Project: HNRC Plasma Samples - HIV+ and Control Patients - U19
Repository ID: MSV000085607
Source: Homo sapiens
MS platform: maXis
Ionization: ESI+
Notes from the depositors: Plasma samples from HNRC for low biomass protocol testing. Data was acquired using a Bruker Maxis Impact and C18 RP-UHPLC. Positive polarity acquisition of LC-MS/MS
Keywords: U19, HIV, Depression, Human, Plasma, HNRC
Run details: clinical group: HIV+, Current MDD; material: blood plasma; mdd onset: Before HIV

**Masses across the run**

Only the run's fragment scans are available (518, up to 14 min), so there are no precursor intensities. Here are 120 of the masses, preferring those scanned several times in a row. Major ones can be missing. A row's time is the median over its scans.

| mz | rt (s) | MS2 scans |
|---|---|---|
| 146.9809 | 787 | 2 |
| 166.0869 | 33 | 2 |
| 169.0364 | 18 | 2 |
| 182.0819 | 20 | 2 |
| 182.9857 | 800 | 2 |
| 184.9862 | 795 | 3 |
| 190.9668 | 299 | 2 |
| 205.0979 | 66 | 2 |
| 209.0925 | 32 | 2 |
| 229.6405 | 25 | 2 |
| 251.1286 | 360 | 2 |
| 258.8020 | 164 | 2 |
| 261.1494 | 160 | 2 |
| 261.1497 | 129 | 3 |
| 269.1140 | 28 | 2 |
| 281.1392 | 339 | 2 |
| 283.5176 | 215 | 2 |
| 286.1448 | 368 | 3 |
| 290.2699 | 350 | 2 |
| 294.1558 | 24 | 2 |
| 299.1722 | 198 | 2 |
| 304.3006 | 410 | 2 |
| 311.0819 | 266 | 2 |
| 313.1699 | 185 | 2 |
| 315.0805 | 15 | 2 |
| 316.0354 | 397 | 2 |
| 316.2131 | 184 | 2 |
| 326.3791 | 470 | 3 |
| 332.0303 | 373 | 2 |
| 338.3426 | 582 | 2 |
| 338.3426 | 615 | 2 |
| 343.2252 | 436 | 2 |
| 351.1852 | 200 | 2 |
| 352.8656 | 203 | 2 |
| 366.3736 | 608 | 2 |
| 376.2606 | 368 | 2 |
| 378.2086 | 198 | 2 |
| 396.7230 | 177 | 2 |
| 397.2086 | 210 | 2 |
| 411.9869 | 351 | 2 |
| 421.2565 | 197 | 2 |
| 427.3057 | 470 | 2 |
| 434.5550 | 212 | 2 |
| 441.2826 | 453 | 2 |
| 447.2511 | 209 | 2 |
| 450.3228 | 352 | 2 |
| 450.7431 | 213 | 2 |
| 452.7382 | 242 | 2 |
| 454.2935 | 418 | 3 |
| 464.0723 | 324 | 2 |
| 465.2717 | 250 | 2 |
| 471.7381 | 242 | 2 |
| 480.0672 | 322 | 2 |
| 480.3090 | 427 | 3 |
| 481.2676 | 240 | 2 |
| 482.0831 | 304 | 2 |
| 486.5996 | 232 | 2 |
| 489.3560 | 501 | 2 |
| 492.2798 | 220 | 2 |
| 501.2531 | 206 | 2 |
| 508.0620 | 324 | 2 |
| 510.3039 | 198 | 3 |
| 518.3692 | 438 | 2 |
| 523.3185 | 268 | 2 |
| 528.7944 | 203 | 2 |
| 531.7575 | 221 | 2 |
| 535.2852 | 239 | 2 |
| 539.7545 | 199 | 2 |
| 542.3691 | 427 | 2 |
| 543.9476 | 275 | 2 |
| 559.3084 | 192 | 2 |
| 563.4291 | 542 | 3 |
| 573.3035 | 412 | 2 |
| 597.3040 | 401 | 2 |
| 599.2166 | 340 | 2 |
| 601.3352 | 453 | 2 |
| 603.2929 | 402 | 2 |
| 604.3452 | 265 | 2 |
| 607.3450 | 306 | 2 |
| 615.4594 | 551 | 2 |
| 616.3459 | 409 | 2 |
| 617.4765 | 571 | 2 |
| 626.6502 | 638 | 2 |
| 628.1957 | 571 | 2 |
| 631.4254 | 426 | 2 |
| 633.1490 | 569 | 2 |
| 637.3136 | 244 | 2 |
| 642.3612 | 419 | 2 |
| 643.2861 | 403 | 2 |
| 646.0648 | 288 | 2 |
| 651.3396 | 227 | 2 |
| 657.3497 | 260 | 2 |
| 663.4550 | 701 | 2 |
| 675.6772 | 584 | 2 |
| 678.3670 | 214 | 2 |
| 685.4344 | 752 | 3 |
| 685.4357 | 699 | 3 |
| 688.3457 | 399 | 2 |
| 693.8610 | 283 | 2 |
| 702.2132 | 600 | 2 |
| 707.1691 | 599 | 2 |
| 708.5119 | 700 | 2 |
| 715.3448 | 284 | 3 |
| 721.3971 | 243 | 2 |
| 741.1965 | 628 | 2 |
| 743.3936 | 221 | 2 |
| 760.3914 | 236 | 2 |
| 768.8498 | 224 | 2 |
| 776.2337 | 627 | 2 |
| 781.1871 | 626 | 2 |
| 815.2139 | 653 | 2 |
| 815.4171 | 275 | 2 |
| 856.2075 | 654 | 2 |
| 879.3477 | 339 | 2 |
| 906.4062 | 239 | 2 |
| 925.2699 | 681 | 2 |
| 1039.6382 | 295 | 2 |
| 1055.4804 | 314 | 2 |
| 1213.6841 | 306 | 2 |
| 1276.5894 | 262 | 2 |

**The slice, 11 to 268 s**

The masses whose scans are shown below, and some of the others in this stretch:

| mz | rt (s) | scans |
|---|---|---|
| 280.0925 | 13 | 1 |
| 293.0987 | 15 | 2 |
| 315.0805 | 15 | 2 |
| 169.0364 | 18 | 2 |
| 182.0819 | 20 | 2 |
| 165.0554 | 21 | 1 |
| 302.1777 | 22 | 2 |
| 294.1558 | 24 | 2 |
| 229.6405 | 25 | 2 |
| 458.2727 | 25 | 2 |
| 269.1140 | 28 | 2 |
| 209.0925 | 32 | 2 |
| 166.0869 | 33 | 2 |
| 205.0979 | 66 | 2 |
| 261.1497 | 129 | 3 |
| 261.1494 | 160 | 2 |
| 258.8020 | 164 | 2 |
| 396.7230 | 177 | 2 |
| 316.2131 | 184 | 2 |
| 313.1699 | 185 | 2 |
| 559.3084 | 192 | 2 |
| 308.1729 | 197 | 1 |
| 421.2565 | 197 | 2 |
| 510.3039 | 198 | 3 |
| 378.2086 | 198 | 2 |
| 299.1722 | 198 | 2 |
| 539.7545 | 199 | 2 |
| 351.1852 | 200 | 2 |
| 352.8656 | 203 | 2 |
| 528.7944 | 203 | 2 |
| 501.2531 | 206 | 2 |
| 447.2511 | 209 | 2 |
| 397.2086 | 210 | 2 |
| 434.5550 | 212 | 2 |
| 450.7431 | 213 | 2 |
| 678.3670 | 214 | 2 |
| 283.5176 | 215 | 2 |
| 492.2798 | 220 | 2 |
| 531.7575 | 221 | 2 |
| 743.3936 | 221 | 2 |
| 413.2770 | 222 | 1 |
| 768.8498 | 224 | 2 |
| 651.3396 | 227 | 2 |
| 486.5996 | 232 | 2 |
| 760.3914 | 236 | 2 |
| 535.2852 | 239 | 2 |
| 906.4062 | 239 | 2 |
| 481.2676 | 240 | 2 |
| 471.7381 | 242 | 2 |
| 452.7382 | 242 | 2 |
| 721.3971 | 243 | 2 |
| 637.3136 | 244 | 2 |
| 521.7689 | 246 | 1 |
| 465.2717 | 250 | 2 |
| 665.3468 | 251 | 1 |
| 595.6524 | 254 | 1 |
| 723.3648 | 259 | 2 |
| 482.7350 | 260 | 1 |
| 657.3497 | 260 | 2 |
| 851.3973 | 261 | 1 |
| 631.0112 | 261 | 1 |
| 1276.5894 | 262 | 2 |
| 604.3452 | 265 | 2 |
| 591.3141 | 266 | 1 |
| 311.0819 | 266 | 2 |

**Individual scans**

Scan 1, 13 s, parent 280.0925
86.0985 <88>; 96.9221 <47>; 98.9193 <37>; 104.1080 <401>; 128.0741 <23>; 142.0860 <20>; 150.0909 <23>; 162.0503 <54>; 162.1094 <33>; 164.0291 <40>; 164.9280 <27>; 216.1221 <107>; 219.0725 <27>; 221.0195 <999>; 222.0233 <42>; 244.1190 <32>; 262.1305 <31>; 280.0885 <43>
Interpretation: Best structure, with high confidence: Glycero-3-phosphocholine, C[N+](C)(C)CCOP(=O)([O-])OCC(O)CO (C8H20NO6P, [M+Na]+). Estimated probability 0.91.
Candidates for C8H20NO6P [M+Na]+, with the chance of each: Glycero-3-phosphocholine, C[N+](C)(C)CCOP(=O)([O-])OCC(O)CO, p=0.91; none of these, p=0.09

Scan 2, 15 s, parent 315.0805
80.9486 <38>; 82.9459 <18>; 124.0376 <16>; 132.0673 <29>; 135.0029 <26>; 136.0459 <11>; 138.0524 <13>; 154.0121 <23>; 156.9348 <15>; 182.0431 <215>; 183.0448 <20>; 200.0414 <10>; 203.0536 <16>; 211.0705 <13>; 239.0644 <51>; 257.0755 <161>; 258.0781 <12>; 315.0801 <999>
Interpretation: Assigned ions: 257.0755 C8H14N2NaO6+, 239.0644 C8H12N2NaO5+, 182.0431 C6H9NNaO4+. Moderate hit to EDTA, O=C(O)CN(CCN(CC(=O)O)CC(=O)O)CC(=O)O; C10H16N2O8 as [M+Na]+. The formula is firmer than the structure.

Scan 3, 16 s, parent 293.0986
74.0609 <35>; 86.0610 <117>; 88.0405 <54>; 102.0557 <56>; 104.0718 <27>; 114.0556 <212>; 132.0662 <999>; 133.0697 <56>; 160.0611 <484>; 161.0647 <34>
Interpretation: Comes out with scan 2, and the two masses fit one molecule, C10H16N2O8, as [M+Na]+ there and [M+H]+ here. Fragments: 160.0611 C6H10NO4+, 132.0662 C5H10NO3+, 114.0556 C5H8NO2+, 86.0610 C4H8NO+. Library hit: EDTA; C10H16N2O8; [M+H]+; O=C(O)CN(CCN(CC(=O)O)CC(=O)O)CC(=O)O.

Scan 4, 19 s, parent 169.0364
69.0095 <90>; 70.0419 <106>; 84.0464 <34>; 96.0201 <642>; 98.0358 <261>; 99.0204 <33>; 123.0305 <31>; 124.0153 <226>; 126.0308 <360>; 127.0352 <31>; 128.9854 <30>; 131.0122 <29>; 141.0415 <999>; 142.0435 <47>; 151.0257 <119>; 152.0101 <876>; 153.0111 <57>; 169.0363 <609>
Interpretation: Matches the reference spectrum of Uric acid. Formula C5H4N4O3, ion [M+H]+, structure O=c1[nH]c(=O)c2[nH]c(=O)[nH]c2[nH]1.

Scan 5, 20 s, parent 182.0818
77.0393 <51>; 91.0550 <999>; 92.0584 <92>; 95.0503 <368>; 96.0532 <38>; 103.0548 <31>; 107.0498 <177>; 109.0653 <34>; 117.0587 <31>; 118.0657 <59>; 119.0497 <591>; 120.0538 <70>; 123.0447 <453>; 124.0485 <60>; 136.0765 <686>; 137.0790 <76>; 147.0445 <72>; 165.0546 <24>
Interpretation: Tyrosine, C9H11NO3, [M+H]+, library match (level 2). SMILES NC(Cc1ccc(O)cc1)C(=O)O

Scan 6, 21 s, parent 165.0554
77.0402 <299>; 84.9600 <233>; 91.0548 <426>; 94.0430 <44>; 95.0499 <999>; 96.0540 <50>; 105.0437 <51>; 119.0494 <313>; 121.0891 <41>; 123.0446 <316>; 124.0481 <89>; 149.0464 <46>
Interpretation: Appears at about the same time as scan 5, and together they fit one molecule, C9H11NO3, as [M+H]+ there and [M+H-NH3]+ here. That would make the ion C9H9O3+.

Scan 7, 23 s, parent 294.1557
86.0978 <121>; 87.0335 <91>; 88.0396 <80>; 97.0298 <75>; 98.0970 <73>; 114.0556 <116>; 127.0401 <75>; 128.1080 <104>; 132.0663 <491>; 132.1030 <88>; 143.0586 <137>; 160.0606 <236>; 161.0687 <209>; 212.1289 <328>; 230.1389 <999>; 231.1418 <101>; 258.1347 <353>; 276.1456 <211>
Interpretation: Assigned product ions: 258.1347 C12H20NO5+, 230.1389 C11H20NO4+, 212.1289 C11H18NO3+, 132.0663 C5H10NO3+. Likely formula C12H23NO7 ([M+H]+, ion C12H24NO7+). Estimated probability 0.99. Class: Carboxylic acids and derivatives.

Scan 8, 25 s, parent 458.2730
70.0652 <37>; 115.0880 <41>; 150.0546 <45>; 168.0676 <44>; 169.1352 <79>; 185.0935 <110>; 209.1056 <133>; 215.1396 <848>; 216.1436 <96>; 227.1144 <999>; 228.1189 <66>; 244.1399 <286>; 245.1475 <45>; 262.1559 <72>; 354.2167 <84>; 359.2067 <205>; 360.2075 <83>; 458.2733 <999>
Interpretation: Likely formula C19H35N7O6 ([M+H]+, ion C19H36N7O6+). Estimated probability 0.96.
Candidates for C19H35N7O6 [M+H]+, with the chance of each: CC(C)C(NC(=O)C1CCCN1C(=O)C(CCCNC(=N)N)NC(=O)C(N)CO)C(=O)O (in silico), p=0.20; none of these, p=0.80

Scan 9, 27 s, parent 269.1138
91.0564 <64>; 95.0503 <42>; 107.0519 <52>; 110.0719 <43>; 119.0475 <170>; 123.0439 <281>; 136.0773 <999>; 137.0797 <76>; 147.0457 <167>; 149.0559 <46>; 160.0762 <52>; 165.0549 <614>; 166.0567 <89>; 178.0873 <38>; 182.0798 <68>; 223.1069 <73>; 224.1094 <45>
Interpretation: [M+H]+, C12H16N2O5, NC(CO)C(=O)NC(Cc1ccc(O)cc1)C(=O)O, Ser-Tyr [level 2]

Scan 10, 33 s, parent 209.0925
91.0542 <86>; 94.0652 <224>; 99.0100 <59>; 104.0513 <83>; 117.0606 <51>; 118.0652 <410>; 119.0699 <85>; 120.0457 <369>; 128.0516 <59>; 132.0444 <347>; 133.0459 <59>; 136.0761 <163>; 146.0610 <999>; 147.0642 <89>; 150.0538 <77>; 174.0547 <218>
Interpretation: Assigned ions: 146.0610 C9H8NO+, 120.0457 C7H6NO+, 118.0652 C8H8N+. Putatively Kynurenine (C10H12N2O3, [M+H]+): Nc1ccccc1C(=O)CC(N)C(=O)O

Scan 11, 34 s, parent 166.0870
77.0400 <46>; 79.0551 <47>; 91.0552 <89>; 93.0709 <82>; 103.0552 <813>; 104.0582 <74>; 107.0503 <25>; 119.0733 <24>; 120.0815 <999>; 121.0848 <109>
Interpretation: Neutral losses: CH2O2 (formic acid (or H2O + CO)) to 120.0815, C2H5NO2 (glycine) to 91.0552. Characteristic ions: 120.0815 phenylalanine immonium, 91.0552 benzyl/tropylium. [M+H]+, C9H11NO2, C(c1ccccc1)C(N)C(=O)O, Phenylalanine [level 2]

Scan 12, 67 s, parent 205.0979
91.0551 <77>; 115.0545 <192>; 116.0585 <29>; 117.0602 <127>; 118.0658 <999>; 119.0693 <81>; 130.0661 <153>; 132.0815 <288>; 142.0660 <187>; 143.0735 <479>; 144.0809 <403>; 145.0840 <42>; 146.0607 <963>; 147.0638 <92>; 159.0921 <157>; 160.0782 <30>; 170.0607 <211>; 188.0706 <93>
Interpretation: Fragment formulas: 170.0607 C11H8NO+, 146.0607 C9H8NO+, 144.0809 C10H10N+, 132.0815 C9H10N+, 118.0658 C8H8N+, 115.0545 C9H7+. Tryptophan, C11H12N2O2, [M+H]+, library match (level 2). SMILES O=C(O)C(N)Cc1c[nH]c2ccccc12

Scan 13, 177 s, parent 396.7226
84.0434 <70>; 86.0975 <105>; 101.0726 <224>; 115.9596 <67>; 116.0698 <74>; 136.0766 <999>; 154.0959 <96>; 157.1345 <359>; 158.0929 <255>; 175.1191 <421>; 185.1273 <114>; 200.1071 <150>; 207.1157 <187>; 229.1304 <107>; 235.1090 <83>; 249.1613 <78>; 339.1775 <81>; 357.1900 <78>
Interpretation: By mass alone: 158.0929 C6H12N3O2+, 86.0975 C5H12N+.

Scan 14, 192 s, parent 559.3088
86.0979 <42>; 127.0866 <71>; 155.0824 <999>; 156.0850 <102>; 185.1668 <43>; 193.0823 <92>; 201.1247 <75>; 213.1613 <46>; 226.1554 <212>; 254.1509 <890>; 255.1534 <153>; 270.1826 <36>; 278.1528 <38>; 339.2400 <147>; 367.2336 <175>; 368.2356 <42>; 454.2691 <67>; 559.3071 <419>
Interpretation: Peaks explained: 254.1509 C12H20N3O3+, 226.1554 C11H20N3O2+, 201.1247 C9H17N2O3+, 193.0823 C6H13N2O5+, 155.0824 C7H11N2O2+, 127.0866 C6H11N2O+. Likely formula C24H42N6O9 ([M+H]+, ion C24H43N6O9+). Estimated probability 0.98.
Candidates for C24H42N6O9 [M+H]+, with the chance of each: CC(C)CC(NC(=O)C(NC(=O)CNC(=O)C1CCCN1)C(C)C)C(=O)NC(CO)C(=O)NC(CO)C(=O)O, p=0.23; CCC(C)C(NC(=O)C(NC(=O)CNC(=O)C1CCCN1)C(C)C)C(=O)NC(CO)C(=O)NC(CO)C(=O)O (in silico), p=0.04; none of these, p=0.73

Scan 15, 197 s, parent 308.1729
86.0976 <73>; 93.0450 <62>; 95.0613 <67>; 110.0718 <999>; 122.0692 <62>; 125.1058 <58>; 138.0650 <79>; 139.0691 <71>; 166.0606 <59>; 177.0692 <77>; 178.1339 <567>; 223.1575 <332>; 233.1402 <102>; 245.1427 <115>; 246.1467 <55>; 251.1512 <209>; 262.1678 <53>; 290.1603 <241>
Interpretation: Likely formula C14H21N5O3 ([M+H]+, ion C14H22N5O3+). Estimated probability 0.93. Class: Carboxylic acids and derivatives.
Candidates for C14H21N5O3 [M+H]+, with the chance of each: CC(C)CC1NC(=O)CNC(=O)C(Cc2cnc[nH]2)NC1=O (in silico), p=0.11; CC(C)CC1NC(=O)C(Cc2cnc[nH]2)NC(=O)CNC1=O (in silico), p=0.09; none of these, p=0.80

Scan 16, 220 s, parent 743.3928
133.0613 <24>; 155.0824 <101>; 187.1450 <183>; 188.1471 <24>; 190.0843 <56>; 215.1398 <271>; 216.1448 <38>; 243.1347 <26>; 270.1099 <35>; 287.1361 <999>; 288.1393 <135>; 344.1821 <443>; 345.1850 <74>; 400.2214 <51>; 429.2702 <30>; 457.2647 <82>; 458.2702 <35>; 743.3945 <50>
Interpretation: Likely formula C32H54N8O12 ([M+H]+, ion C32H55N8O12+). Estimated probability 0.95. Class: Carboxylic acids and derivatives.

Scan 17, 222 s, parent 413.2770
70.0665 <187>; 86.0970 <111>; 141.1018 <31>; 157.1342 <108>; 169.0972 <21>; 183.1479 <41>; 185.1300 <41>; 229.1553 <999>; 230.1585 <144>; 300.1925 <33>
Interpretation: Likely formula C20H36N4O5 ([M+H]+, ion C20H37N4O5+). Estimated probability 0.99.

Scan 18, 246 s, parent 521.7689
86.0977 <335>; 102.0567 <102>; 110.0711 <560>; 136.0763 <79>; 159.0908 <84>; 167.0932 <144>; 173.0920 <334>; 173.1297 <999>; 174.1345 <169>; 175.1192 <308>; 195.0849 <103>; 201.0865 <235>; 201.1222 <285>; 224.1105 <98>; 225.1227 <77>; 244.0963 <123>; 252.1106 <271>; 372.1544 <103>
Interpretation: By mass alone: 110.0711 C5H8N3+, 86.0977 C5H12N+. Possible markers: 110.0711 (histidine immonium), 86.0977 (leucine or isoleucine immonium).

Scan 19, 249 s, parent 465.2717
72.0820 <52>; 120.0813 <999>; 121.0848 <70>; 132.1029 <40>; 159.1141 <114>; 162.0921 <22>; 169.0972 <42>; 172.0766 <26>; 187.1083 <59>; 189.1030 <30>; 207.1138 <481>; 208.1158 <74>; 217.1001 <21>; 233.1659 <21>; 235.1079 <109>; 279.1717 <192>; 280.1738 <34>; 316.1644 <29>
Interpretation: Likely formula C23H36N4O6 ([M+H]+, ion C23H37N4O6+). Estimated probability 1.00.
Candidates for C23H36N4O6 [M+H]+, with the chance of each: CC(C)CC(NC(=O)C(Cc1ccccc1)NC(=O)C(CO)NC(=O)C(N)C(C)C)C(=O)O (in silico), p=0.11; CCC(C)C(NC(=O)C(Cc1ccccc1)NC(=O)C(CO)NC(=O)C(N)C(C)C)C(=O)O (in silico), p=0.05; none of these, p=0.84

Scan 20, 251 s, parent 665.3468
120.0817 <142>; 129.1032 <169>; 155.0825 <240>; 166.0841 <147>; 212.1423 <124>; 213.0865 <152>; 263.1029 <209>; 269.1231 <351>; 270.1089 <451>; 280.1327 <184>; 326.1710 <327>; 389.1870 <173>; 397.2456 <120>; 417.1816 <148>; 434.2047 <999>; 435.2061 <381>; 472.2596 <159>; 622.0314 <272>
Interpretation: By mass alone: 129.1032 C6H13N2O+, 120.0817 C8H10N+.

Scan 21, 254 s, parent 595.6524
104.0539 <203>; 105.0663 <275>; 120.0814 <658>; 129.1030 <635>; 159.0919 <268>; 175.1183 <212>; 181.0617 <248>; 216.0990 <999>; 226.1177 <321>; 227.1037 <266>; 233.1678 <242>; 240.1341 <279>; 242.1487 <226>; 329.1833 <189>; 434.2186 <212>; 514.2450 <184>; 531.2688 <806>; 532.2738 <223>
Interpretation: By mass alone: 159.0919 C10H11N2+, 120.0814 C8H10N+, 105.0663 C3H9N2O2+. Possible markers: 159.0919 (tryptophan immonium), 120.0814 (phenylalanine immonium).

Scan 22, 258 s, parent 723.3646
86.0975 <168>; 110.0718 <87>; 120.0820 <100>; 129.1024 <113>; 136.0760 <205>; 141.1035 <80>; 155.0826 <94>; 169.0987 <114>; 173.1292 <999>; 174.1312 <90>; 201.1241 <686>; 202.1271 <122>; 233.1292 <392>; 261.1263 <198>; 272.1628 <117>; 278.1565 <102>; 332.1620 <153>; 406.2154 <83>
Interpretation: By mass alone: 141.1035 C7H13N2O+, 120.0820 C8H10N+, 86.0975 C5H12N+. Possible markers: 86.0975 (leucine or isoleucine immonium).

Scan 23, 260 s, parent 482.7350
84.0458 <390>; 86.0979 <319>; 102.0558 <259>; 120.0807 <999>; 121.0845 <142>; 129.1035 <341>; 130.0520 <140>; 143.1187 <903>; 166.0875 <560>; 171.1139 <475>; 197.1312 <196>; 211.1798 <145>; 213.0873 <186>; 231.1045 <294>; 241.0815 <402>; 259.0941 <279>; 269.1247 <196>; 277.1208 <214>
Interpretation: By mass alone: 129.1035 C6H13N2O+, 120.0807 C8H10N+, 102.0558 C4H8NO2+, 86.0979 C5H12N+, 84.0458 C4H6NO+. Possible markers: 120.0807 (phenylalanine immonium), 86.0979 (leucine or isoleucine immonium), 84.0458 (glutamate or glutamine fragment).

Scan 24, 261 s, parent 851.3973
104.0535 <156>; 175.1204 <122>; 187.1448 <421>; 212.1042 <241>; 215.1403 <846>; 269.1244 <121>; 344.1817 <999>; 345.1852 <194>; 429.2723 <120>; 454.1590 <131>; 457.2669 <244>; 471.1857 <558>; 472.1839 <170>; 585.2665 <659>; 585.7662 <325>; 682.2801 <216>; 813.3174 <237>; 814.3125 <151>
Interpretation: Unknown.

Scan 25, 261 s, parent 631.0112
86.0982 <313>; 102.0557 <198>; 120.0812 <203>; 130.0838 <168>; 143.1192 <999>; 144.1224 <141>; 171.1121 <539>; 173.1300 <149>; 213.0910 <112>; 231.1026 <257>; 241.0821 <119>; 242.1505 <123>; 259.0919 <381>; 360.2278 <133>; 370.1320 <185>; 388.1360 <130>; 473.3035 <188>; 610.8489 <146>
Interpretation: By mass alone: 143.1192 C7H15N2O+, 120.0812 C8H10N+, 102.0557 C4H8NO2+. Possible markers: 120.0812 (phenylalanine immonium).

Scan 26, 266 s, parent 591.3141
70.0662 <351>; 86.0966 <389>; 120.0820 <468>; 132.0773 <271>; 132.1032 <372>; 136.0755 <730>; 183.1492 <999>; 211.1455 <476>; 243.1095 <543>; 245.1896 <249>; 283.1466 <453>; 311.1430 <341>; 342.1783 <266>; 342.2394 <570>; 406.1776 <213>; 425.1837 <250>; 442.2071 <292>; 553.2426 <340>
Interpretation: By mass alone: 132.1032 C6H14NO2+, 120.0820 C8H10N+, 86.0966 C5H12N+, 70.0662 C4H8N+. Possible markers: 120.0820 (phenylalanine immonium), 86.0966 (leucine or isoleucine immonium), 70.0662 (proline immonium).

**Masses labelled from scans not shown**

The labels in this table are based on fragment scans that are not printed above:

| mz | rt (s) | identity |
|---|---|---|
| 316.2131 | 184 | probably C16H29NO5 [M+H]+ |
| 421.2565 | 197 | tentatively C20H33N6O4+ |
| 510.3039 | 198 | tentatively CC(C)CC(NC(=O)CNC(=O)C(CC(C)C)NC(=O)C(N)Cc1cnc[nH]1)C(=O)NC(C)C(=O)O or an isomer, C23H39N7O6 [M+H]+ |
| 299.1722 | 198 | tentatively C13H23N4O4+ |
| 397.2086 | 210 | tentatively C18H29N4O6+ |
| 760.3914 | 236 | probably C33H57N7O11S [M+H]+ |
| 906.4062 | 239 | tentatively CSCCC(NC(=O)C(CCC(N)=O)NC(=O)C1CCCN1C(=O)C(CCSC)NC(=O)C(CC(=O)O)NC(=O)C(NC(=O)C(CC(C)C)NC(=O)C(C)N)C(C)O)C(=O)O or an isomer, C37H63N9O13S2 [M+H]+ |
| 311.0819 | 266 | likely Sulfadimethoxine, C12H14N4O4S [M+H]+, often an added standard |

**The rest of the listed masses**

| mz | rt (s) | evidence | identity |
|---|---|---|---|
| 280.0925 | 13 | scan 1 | Glycero-3-phosphocholine, C8H20NO6P [M+Na]+ |
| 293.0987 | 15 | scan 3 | putatively EDTA, C10H16N2O8 [M+H]+, usually a lab contaminant |
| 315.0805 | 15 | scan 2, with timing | probably [M+Na]+ of the molecule that gives 293.0987 (putatively EDTA), usually a lab contaminant |
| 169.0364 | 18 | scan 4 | putatively Uric acid, C5H4N4O3 [M+H]+ |
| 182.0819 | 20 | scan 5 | putatively Tyrosine, C9H11NO3 [M+H]+ |
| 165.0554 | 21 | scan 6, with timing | probably [M+H-NH3]+ of the molecule that gives 182.0819 (putatively Tyrosine) |
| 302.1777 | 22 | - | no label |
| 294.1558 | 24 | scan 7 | probably C12H23NO7 [M+H]+ |
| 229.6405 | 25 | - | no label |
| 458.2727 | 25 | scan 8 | probably C19H35N7O6 [M+H]+ |
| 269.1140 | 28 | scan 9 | putatively Ser-Tyr, C12H16N2O5 [M+H]+ |
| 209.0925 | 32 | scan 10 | putatively Kynurenine, C10H12N2O3 [M+H]+ |
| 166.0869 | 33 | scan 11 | putatively Phenylalanine, C9H11NO2 [M+H]+ |
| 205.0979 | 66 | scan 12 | putatively Tryptophan, C11H12N2O2 [M+H]+ |
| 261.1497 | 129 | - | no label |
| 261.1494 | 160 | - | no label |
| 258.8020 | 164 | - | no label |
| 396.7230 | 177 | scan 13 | no label |
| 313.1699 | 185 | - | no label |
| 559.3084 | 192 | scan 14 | probably C24H42N6O9 [M+H]+ |
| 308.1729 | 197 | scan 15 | probably C14H21N5O3 [M+H]+ |
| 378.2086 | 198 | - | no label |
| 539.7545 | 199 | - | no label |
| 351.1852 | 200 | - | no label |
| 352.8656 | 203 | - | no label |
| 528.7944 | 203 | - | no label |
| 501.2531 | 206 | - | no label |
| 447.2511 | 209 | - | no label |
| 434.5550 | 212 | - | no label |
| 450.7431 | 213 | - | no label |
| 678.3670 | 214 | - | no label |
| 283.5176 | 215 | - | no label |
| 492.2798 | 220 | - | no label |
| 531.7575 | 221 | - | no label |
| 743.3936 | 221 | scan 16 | probably C32H54N8O12 [M+H]+ |
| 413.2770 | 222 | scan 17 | probably C20H36N4O5 [M+H]+ |
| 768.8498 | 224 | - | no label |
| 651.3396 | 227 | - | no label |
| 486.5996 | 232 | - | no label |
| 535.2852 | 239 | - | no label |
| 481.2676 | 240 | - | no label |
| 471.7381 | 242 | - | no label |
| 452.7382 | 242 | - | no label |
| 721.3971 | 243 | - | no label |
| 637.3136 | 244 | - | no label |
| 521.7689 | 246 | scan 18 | no label |
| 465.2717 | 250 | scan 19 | probably C23H36N4O6 [M+H]+ |
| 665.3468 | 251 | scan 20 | no label |
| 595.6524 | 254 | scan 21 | no label |
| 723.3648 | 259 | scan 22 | no label |
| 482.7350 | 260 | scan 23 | no label |
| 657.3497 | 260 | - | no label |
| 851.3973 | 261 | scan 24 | no label |
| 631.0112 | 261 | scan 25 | no label |
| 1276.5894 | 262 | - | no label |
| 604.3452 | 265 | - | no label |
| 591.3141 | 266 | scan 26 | no label |

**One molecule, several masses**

- At 15 s, 2 masses probably come from one molecule, putatively EDTA (C10H16N2O8), usually a lab contaminant: 293.0987 [M+H]+ and 315.0805 [M+Na]+.
- At 20 s, 2 masses probably come from one molecule, putatively Tyrosine (C9H11NO3): 182.0819 [M+H]+ and 165.0554 [M+H-NH3]+.